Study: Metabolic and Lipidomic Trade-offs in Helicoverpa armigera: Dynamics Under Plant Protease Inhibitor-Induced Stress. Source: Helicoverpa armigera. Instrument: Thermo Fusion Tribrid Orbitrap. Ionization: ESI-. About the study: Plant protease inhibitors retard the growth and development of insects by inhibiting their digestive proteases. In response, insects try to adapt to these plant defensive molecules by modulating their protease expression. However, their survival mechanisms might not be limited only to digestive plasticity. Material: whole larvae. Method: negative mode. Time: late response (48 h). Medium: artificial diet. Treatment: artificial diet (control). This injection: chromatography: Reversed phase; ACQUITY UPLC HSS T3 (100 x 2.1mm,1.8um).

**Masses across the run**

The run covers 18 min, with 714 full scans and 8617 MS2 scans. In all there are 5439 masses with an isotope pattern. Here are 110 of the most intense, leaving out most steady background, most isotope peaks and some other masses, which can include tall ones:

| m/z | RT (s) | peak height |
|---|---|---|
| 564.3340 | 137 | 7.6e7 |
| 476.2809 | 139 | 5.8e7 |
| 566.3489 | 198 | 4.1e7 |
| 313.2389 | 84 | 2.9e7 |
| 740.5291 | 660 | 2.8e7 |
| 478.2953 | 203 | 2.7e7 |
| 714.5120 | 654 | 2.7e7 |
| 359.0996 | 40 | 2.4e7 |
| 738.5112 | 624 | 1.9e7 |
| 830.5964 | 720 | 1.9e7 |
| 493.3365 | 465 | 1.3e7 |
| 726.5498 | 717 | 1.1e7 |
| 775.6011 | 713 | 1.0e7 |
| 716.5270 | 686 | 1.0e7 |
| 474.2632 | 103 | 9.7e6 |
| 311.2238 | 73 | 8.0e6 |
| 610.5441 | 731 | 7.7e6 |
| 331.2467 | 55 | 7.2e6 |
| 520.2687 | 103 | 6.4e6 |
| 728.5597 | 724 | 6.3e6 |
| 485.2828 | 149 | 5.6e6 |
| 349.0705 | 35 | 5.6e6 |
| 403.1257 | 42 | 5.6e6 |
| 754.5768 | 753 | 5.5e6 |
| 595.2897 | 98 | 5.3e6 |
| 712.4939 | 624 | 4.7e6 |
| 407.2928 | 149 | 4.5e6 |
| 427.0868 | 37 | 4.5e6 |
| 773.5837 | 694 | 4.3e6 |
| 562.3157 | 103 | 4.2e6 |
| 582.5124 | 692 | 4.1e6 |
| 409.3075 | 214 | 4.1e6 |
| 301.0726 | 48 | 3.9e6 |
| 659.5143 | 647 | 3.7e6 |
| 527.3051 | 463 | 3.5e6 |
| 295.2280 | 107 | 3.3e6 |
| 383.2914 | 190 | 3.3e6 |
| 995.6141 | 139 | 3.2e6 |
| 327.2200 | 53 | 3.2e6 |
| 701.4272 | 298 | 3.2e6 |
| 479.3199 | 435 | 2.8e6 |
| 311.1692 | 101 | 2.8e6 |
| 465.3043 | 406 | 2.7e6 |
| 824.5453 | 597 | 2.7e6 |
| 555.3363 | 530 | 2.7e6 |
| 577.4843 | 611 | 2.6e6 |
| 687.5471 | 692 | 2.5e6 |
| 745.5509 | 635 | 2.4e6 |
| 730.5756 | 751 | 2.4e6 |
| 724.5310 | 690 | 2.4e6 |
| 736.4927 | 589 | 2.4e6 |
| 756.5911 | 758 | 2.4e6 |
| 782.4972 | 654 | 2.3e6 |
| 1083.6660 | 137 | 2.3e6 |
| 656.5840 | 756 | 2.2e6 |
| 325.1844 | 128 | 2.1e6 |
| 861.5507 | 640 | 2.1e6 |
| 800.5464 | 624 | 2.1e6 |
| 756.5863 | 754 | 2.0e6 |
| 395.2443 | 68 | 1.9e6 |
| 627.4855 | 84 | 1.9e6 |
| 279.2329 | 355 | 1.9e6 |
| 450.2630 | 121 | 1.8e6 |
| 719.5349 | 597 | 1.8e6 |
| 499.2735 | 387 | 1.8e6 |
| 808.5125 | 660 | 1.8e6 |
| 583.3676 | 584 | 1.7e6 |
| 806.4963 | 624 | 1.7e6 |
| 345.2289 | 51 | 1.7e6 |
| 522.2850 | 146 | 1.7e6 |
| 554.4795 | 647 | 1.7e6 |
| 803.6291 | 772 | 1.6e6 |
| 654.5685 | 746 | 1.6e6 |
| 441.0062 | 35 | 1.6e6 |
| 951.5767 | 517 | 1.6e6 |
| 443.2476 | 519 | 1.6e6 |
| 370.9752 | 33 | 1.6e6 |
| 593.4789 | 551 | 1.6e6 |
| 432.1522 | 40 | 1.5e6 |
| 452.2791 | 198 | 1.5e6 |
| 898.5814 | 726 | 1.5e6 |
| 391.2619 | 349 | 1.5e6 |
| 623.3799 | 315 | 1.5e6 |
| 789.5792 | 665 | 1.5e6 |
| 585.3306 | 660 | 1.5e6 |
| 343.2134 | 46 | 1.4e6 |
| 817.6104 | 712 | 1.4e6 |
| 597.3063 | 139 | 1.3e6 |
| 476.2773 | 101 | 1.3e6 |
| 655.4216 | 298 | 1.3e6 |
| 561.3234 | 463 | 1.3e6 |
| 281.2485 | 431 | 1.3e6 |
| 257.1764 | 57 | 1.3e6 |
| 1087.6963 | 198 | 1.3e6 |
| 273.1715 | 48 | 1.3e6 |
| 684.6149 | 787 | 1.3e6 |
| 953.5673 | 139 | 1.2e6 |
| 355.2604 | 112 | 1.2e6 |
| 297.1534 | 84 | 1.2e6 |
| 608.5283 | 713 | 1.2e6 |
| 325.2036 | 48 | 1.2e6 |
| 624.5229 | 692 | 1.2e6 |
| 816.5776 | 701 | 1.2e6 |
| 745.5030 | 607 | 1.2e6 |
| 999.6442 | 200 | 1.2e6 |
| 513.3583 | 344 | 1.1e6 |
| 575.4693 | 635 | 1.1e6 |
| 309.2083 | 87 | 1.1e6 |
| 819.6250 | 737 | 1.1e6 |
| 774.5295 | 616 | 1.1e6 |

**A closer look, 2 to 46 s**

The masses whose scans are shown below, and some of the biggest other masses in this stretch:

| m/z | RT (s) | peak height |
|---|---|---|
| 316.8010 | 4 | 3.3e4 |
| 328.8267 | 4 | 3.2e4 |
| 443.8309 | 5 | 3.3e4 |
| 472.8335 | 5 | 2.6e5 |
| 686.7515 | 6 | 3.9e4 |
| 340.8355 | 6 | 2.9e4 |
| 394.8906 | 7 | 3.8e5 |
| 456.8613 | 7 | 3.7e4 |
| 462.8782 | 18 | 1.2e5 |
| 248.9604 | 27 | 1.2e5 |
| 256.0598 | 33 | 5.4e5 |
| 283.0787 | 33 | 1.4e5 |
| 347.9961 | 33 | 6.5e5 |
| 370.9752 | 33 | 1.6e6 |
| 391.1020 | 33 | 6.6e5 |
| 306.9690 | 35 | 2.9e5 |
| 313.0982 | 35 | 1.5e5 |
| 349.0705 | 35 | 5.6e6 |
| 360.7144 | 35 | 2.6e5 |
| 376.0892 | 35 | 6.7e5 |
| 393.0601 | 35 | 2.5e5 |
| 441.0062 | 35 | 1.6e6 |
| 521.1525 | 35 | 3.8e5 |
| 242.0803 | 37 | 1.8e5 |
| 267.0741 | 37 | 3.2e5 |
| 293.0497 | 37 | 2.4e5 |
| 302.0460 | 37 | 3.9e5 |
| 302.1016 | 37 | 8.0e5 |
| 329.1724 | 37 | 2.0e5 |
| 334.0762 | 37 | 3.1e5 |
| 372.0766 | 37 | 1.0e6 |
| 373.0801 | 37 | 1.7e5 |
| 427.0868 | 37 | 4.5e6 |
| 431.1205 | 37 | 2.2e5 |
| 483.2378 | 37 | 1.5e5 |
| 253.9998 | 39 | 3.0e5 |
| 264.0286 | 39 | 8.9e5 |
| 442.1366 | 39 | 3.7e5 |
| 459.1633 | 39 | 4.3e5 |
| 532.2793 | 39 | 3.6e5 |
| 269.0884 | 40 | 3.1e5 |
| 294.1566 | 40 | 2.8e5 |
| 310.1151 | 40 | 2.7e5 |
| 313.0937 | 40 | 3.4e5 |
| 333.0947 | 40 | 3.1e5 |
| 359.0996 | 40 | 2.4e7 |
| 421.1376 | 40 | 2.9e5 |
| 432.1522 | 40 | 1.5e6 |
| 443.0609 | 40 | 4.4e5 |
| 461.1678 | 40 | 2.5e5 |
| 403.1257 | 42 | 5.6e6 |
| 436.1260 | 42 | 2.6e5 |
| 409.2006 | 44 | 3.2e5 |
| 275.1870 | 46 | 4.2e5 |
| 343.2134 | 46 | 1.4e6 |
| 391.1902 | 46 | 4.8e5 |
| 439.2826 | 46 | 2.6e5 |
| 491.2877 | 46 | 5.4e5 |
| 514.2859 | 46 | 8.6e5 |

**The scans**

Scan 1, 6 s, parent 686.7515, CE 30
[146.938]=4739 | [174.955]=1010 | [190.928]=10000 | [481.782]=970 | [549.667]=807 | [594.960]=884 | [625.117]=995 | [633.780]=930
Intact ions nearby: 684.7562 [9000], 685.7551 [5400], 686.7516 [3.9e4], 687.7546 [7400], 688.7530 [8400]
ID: Reads as inorganic or metal-containing ion. A better scan would help confirm this. Estimated probability 0.78.

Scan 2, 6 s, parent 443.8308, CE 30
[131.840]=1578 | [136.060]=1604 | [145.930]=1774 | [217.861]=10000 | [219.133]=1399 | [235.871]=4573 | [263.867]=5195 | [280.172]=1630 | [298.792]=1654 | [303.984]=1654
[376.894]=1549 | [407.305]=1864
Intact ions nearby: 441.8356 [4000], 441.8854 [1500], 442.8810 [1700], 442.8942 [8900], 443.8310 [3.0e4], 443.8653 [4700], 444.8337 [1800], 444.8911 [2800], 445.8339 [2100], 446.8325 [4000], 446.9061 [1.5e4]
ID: Reads as inorganic or metal-containing ion. Estimated probability 0.80.

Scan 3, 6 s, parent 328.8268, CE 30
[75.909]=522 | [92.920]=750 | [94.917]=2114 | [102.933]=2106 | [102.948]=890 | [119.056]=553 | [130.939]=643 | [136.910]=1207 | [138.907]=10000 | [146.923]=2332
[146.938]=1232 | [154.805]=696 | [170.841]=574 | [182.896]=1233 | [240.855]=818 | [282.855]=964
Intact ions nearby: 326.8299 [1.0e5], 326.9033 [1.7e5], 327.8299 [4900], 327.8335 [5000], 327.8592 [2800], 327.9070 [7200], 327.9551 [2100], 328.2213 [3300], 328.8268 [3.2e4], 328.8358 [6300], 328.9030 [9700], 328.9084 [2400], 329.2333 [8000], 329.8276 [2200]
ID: Reads as inorganic or metal-containing ion. Estimated probability 0.80.

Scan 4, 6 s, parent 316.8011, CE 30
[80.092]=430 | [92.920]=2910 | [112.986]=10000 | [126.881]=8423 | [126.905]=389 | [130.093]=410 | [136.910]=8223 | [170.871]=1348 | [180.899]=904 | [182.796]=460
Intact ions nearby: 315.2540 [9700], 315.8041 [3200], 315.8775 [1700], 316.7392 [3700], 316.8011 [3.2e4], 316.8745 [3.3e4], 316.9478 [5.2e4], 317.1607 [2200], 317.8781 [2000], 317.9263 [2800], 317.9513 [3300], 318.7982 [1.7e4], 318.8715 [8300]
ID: Reads as inorganic or metal-containing ion. Estimated probability 0.80. The spectrum may be mixed.

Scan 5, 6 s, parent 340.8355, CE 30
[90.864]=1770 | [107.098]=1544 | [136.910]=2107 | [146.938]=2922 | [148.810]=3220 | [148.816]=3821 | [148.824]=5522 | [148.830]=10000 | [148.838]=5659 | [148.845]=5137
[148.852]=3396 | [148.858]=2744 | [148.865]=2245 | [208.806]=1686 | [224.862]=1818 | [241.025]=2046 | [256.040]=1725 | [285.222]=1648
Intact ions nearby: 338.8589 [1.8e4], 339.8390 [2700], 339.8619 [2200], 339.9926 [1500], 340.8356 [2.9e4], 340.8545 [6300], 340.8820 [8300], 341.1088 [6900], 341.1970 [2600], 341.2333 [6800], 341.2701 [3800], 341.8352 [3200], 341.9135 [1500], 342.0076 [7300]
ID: Reads as inorganic or metal-containing ion. Estimated probability 0.65. The spectrum may be mixed.

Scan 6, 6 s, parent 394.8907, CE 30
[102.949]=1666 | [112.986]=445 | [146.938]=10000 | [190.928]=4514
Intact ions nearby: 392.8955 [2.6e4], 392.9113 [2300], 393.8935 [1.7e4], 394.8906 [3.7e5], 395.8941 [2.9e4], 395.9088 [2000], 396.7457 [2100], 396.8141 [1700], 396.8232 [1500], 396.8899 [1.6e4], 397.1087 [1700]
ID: Reads as inorganic or metal-containing ion. Estimated probability 0.80.

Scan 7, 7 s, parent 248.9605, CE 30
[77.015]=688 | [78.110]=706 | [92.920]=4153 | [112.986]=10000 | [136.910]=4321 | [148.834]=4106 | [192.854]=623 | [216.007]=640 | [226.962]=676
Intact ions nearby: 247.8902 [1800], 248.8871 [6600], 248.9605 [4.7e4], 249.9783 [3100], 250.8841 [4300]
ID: Reads as inorganic or metal-containing ion. Estimated probability 0.80.

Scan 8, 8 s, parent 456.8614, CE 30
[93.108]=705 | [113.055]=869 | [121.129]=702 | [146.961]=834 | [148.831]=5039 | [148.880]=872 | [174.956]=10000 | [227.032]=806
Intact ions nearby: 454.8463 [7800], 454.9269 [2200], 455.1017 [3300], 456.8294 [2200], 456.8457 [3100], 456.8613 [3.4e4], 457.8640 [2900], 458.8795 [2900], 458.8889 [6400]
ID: Reads as inorganic or metal-containing ion. Estimated probability 0.80.

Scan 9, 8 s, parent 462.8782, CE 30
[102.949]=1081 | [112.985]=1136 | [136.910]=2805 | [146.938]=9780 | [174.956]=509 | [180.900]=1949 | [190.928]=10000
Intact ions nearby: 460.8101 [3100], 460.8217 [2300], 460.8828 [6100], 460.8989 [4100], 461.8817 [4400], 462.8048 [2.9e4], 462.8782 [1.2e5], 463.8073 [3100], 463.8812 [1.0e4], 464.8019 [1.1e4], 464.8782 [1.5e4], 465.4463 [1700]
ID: Reads as inorganic or metal-containing ion. Estimated probability 0.80.

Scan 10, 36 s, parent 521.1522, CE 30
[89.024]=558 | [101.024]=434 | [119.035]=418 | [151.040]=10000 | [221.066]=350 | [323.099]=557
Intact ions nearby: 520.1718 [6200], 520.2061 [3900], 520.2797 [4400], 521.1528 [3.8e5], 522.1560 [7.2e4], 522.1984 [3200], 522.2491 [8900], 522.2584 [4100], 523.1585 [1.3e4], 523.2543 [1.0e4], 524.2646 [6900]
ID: Composition C21H29O15-; not identified further. Estimated probability 1.00.
Annotated peaks:
  89.024 C3H5O3-
  101.024 C4H5O3-
  119.035 C4H7O4-
  151.040 C8H7O3-
  323.099 C12H19O10-

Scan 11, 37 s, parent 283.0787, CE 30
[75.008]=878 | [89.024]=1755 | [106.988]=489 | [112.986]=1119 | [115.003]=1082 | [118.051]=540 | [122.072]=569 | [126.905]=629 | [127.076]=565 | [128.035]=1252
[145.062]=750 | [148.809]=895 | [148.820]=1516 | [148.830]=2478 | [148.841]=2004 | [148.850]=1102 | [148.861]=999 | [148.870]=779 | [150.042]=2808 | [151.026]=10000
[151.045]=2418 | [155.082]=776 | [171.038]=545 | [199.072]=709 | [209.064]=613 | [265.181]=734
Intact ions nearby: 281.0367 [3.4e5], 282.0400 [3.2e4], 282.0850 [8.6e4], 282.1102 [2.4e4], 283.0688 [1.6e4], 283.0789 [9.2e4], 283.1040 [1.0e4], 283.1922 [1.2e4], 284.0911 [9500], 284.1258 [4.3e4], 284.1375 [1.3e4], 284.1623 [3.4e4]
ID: No confident formula. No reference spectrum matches.

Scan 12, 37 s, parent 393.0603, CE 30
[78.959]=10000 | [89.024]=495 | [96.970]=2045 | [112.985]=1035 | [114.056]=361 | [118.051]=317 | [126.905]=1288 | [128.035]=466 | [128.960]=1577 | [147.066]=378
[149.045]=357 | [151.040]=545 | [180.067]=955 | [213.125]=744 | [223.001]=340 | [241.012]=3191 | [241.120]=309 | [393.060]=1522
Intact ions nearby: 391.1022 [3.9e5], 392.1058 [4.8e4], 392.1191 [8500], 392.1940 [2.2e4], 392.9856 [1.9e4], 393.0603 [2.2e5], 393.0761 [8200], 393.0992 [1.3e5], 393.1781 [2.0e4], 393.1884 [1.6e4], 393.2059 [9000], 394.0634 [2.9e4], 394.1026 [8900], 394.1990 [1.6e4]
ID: Likely formula C14H19O11P ([M-H]-, ion C14H18O11P-). Estimated probability 0.94.
Annotated peaks:
  78.959 O3P-
  89.024 C3H5O3-
  96.970 H2O4P-
  151.040 C8H7O3-
  241.012 C6H10O8P-
  393.060 C14H18O11P- precursor

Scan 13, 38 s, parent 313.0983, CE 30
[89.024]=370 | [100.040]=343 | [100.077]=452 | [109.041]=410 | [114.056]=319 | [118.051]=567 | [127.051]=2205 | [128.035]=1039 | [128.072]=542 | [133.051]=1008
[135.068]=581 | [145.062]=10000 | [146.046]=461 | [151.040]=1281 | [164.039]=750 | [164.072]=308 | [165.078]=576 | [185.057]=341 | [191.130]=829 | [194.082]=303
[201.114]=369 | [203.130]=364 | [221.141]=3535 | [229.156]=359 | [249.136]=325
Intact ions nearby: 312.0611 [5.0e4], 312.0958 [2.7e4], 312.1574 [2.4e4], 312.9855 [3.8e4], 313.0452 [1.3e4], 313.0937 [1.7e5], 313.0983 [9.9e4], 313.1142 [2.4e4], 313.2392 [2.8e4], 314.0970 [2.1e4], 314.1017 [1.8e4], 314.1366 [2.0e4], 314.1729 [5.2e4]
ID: Tentative composition C12H17N4O4S-. Estimated probability 0.57. The spectrum may be mixed.
Annotated peaks:
  100.077 C5H10NO-
  109.041 C5H5N2O-
  118.051 C4H8NO3-
  127.051 C5H7N2O2-
  128.035 C5H6NO3-
  128.072 C6H10NO2-
  133.051 C5H9O4-
  135.068 C6H7N4-
  145.062 C5H9N2O3-
  146.046 C5H8NO4-
  151.040 C8H7O3-
  164.039 C5H10NO3S-
  165.078 C7H9N4O-
  191.130 C10H15N4-
  221.141 C11H17N4O-

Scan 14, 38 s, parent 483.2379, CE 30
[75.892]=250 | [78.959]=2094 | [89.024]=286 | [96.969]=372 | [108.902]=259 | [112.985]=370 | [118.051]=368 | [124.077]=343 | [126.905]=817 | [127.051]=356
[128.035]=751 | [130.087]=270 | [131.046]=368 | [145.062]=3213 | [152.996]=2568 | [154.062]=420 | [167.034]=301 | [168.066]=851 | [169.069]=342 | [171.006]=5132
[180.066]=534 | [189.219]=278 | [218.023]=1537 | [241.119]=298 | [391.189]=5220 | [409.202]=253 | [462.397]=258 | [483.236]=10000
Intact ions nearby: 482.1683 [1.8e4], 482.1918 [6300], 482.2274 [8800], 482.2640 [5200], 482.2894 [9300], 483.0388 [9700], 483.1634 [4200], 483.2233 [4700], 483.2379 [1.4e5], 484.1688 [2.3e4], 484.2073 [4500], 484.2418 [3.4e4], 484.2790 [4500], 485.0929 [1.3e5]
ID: Likely formula C21H41O10P ([M-H]-, ion C21H40O10P-). Estimated probability 0.74.
Annotated peaks:
  78.959 O3P-
  89.024 C3H5O3-
  96.969 H2O4P-
  152.996 C3H6O5P-
  167.034 C8H7O4-
  171.006 C3H8O6P-
  218.023 C11H6O5-•
  391.189 C18H32O7P-
  409.202 C18H34O8P-
  483.236 C21H40O10P- precursor

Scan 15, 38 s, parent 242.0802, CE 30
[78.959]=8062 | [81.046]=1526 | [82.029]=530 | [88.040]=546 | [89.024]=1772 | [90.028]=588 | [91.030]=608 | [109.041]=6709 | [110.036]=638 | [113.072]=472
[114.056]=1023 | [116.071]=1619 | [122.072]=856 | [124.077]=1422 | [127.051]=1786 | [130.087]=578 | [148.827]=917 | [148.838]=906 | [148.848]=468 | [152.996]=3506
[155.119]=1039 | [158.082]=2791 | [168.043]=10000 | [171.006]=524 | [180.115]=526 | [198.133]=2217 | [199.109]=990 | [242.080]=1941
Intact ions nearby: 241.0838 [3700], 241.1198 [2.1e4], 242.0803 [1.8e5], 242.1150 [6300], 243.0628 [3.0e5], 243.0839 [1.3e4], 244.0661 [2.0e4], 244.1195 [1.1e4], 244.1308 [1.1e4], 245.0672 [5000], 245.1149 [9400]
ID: Composition C7H17NO6P-; not identified further. Estimated probability 0.98.
Annotated peaks:
  78.959 O3P-
  82.029 C4H4NO-
  88.040 C3H6NO2-
  89.024 C3H5O3-
  114.056 C5H8NO2-
  116.071 C5H10NO2-
  124.077 C7H10NO-
  130.087 C6H12NO2-
  152.996 C3H6O5P-
  158.082 C7H12NO3-
  168.043 C4H11NO4P-
  171.006 C3H8O6P-
  242.080 C7H17NO6P- precursor

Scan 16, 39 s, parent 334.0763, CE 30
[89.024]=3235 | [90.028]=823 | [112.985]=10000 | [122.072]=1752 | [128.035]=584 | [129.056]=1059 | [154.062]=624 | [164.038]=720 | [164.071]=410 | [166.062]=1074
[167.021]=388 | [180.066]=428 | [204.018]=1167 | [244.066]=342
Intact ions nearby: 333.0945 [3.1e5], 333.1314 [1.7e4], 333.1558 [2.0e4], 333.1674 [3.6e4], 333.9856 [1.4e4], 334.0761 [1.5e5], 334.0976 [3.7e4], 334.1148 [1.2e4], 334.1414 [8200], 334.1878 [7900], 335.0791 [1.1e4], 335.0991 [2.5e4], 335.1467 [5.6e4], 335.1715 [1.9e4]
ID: Tentative composition C10H17NNaO10-. This ion alone may not settle the call. Estimated probability 0.85.
Annotated peaks:
  89.024 C3H5O3-
  112.985 C2H2NaO4-
  128.035 C5H6NO3-
  129.056 C6H9O3-
  164.071 C9H10NO2-
  180.066 C9H10NO3-

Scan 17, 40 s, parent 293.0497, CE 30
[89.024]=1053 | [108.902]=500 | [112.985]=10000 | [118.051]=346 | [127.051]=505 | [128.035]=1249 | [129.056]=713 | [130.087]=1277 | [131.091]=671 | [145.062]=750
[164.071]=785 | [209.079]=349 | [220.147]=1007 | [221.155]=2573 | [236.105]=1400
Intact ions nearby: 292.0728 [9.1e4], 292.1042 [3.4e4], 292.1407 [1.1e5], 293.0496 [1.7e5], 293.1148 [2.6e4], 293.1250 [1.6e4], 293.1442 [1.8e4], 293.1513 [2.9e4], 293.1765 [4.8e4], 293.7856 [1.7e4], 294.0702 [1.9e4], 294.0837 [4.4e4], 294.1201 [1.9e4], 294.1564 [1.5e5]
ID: Neutral losses: C6H12O6 to 112.985. No confident formula. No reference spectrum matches. The spectrum may be mixed.

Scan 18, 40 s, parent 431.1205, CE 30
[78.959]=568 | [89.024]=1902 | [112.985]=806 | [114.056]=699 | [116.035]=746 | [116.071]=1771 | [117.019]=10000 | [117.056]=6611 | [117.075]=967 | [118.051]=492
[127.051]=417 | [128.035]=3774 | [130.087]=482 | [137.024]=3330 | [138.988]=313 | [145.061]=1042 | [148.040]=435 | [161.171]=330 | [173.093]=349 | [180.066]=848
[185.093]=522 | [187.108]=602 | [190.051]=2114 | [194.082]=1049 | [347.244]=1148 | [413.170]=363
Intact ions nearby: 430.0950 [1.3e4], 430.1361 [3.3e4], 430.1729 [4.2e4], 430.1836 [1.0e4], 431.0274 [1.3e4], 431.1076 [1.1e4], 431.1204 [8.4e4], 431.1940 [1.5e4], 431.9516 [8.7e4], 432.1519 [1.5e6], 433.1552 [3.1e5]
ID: Tentative composition C18H23O12-. Estimated probability 0.80. The spectrum may be mixed.
Annotated peaks:
  89.024 C3H5O3-
  117.019 C4H5O4-
  117.056 C5H9O3-
  137.024 C7H5O3-

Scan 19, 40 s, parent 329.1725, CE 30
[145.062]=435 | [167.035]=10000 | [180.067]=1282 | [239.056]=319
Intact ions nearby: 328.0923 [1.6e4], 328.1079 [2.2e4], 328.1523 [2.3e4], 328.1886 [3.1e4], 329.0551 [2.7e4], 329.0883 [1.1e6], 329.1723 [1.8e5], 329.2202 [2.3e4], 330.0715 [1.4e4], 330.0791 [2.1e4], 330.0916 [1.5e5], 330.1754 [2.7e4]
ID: Tentative composition C18H26NaO4-. This ion alone may not settle the call. Estimated probability 0.53. The spectrum may be mixed.
Annotated peaks:
  167.035 C8H7O4-

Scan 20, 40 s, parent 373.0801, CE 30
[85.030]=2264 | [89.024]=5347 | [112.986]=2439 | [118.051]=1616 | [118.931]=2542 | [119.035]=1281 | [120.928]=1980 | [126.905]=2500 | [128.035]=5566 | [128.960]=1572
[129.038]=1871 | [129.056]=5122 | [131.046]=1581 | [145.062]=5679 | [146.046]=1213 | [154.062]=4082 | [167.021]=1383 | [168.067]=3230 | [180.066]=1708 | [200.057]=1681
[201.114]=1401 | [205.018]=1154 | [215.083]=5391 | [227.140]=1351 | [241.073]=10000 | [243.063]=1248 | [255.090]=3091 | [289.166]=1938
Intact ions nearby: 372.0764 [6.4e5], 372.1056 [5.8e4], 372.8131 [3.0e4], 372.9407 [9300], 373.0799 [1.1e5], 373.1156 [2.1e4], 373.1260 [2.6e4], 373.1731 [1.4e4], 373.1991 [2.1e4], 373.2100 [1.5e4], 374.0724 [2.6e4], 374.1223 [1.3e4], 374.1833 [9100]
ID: Formula candidates: C16H13N4O7-, score 0.10. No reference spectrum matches. The spectrum may be mixed.

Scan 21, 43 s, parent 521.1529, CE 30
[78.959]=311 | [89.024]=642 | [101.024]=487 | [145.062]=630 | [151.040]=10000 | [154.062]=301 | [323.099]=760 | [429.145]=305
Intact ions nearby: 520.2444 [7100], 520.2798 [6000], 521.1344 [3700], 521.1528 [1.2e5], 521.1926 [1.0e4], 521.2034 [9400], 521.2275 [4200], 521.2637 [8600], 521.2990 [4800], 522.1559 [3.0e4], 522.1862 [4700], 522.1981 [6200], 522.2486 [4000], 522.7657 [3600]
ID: Composition C21H29O15-; not identified further. Estimated probability 1.00.
Annotated peaks:
  89.024 C3H5O3-
  101.024 C4H5O3-
  151.040 C8H7O3-
  323.099 C12H19O10-

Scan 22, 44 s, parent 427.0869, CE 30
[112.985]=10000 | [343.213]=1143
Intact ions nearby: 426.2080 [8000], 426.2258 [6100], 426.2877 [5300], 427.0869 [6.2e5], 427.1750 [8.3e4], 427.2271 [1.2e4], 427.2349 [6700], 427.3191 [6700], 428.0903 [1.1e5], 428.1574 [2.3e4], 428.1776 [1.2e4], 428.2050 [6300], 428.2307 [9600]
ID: Composition C16H20NaO12-; not identified further. This ion alone may not settle the call. Estimated probability 0.93.
Annotated peaks:
  112.985 C2H2NaO4-

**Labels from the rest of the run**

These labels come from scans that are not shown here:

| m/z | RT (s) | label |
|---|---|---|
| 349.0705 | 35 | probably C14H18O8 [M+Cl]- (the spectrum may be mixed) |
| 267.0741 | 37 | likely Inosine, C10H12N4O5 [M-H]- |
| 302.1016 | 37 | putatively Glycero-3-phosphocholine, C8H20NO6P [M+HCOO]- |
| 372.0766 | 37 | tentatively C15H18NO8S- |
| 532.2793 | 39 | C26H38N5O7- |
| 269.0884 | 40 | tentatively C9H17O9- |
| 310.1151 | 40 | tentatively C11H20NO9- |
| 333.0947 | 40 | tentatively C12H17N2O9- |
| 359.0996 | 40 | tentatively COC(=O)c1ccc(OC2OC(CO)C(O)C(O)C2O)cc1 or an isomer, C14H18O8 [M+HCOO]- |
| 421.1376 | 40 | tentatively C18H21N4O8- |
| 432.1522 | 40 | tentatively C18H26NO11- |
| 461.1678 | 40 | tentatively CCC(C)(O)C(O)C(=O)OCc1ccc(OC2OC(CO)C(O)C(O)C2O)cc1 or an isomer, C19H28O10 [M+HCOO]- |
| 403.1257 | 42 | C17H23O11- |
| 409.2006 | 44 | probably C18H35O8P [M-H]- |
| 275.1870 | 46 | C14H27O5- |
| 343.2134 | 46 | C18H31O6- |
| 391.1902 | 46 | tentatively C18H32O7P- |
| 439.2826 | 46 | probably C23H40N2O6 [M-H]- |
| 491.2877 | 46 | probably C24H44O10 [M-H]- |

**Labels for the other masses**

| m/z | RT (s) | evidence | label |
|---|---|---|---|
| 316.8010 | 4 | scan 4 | probably an inorganic or metal-containing ion |
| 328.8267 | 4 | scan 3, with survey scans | probably an isotope peak of 326.8299 |
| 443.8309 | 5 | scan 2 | probably an inorganic or metal-containing ion |
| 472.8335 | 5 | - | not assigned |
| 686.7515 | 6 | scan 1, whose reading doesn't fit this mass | not assigned |
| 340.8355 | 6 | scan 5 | probably an inorganic or metal-containing ion |
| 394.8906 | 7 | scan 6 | probably an inorganic or metal-containing ion |
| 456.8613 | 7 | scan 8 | probably an inorganic or metal-containing ion |
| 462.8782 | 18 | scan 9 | probably an inorganic or metal-containing ion |
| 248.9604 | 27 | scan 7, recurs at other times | probably an inorganic or metal-containing ion (perhaps background, or a peak's tail) |
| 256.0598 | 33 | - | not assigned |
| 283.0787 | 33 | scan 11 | not assigned |
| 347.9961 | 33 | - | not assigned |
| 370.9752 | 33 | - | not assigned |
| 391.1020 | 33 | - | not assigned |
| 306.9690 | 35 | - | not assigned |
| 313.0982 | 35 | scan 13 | tentatively C12H17N4O4S- (the spectrum may be mixed) |
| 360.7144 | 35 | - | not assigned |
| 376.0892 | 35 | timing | probably [M+NO3]- of the molecule that gives 349.0705 (C14H18O8) |
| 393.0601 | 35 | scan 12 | probably C14H19O11P [M-H]- |
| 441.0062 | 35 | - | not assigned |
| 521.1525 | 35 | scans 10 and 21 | C21H29O15- |
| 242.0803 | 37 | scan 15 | C7H17NO6P- |
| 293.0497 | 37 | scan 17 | not assigned |
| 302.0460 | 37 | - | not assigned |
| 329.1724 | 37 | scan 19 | tentatively C18H26NaO4- (the spectrum may be mixed) |
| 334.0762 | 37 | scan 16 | tentatively C10H17NNaO10- |
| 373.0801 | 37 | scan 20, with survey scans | probably an isotope peak of 372.0766 |
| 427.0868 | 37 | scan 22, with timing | probably C16H20NaO12-, though it may just be [M+CF3COO]- of the molecule that gives 349.0705 (C14H18O8) |
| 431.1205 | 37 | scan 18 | tentatively C18H23O12- (the spectrum may be mixed) |
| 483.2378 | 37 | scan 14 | probably C21H41O10P [M-H]- |
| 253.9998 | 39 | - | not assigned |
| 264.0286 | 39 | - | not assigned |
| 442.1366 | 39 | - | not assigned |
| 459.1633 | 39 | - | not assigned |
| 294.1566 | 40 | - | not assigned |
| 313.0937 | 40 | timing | probably [M-H]- of the molecule that gives 359.0996 (tentatively COC(=O)c1ccc(OC2OC(CO)C(O)C(O)C2O)cc1 or an isomer) |
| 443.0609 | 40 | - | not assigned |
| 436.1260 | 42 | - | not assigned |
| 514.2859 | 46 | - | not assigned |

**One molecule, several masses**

- At 35 s, 2 masses probably come from one molecule, C14H18O8: 349.0705 [M+Cl]- and 376.0892 [M+NO3]-.
- At 40 s, 2 masses probably come from one molecule, tentatively COC(=O)c1ccc(OC2OC(CO)C(O)C(O)C2O)cc1 or an isomer (C14H18O8): 359.0996 [M+HCOO]- and 313.0937 [M-H]-.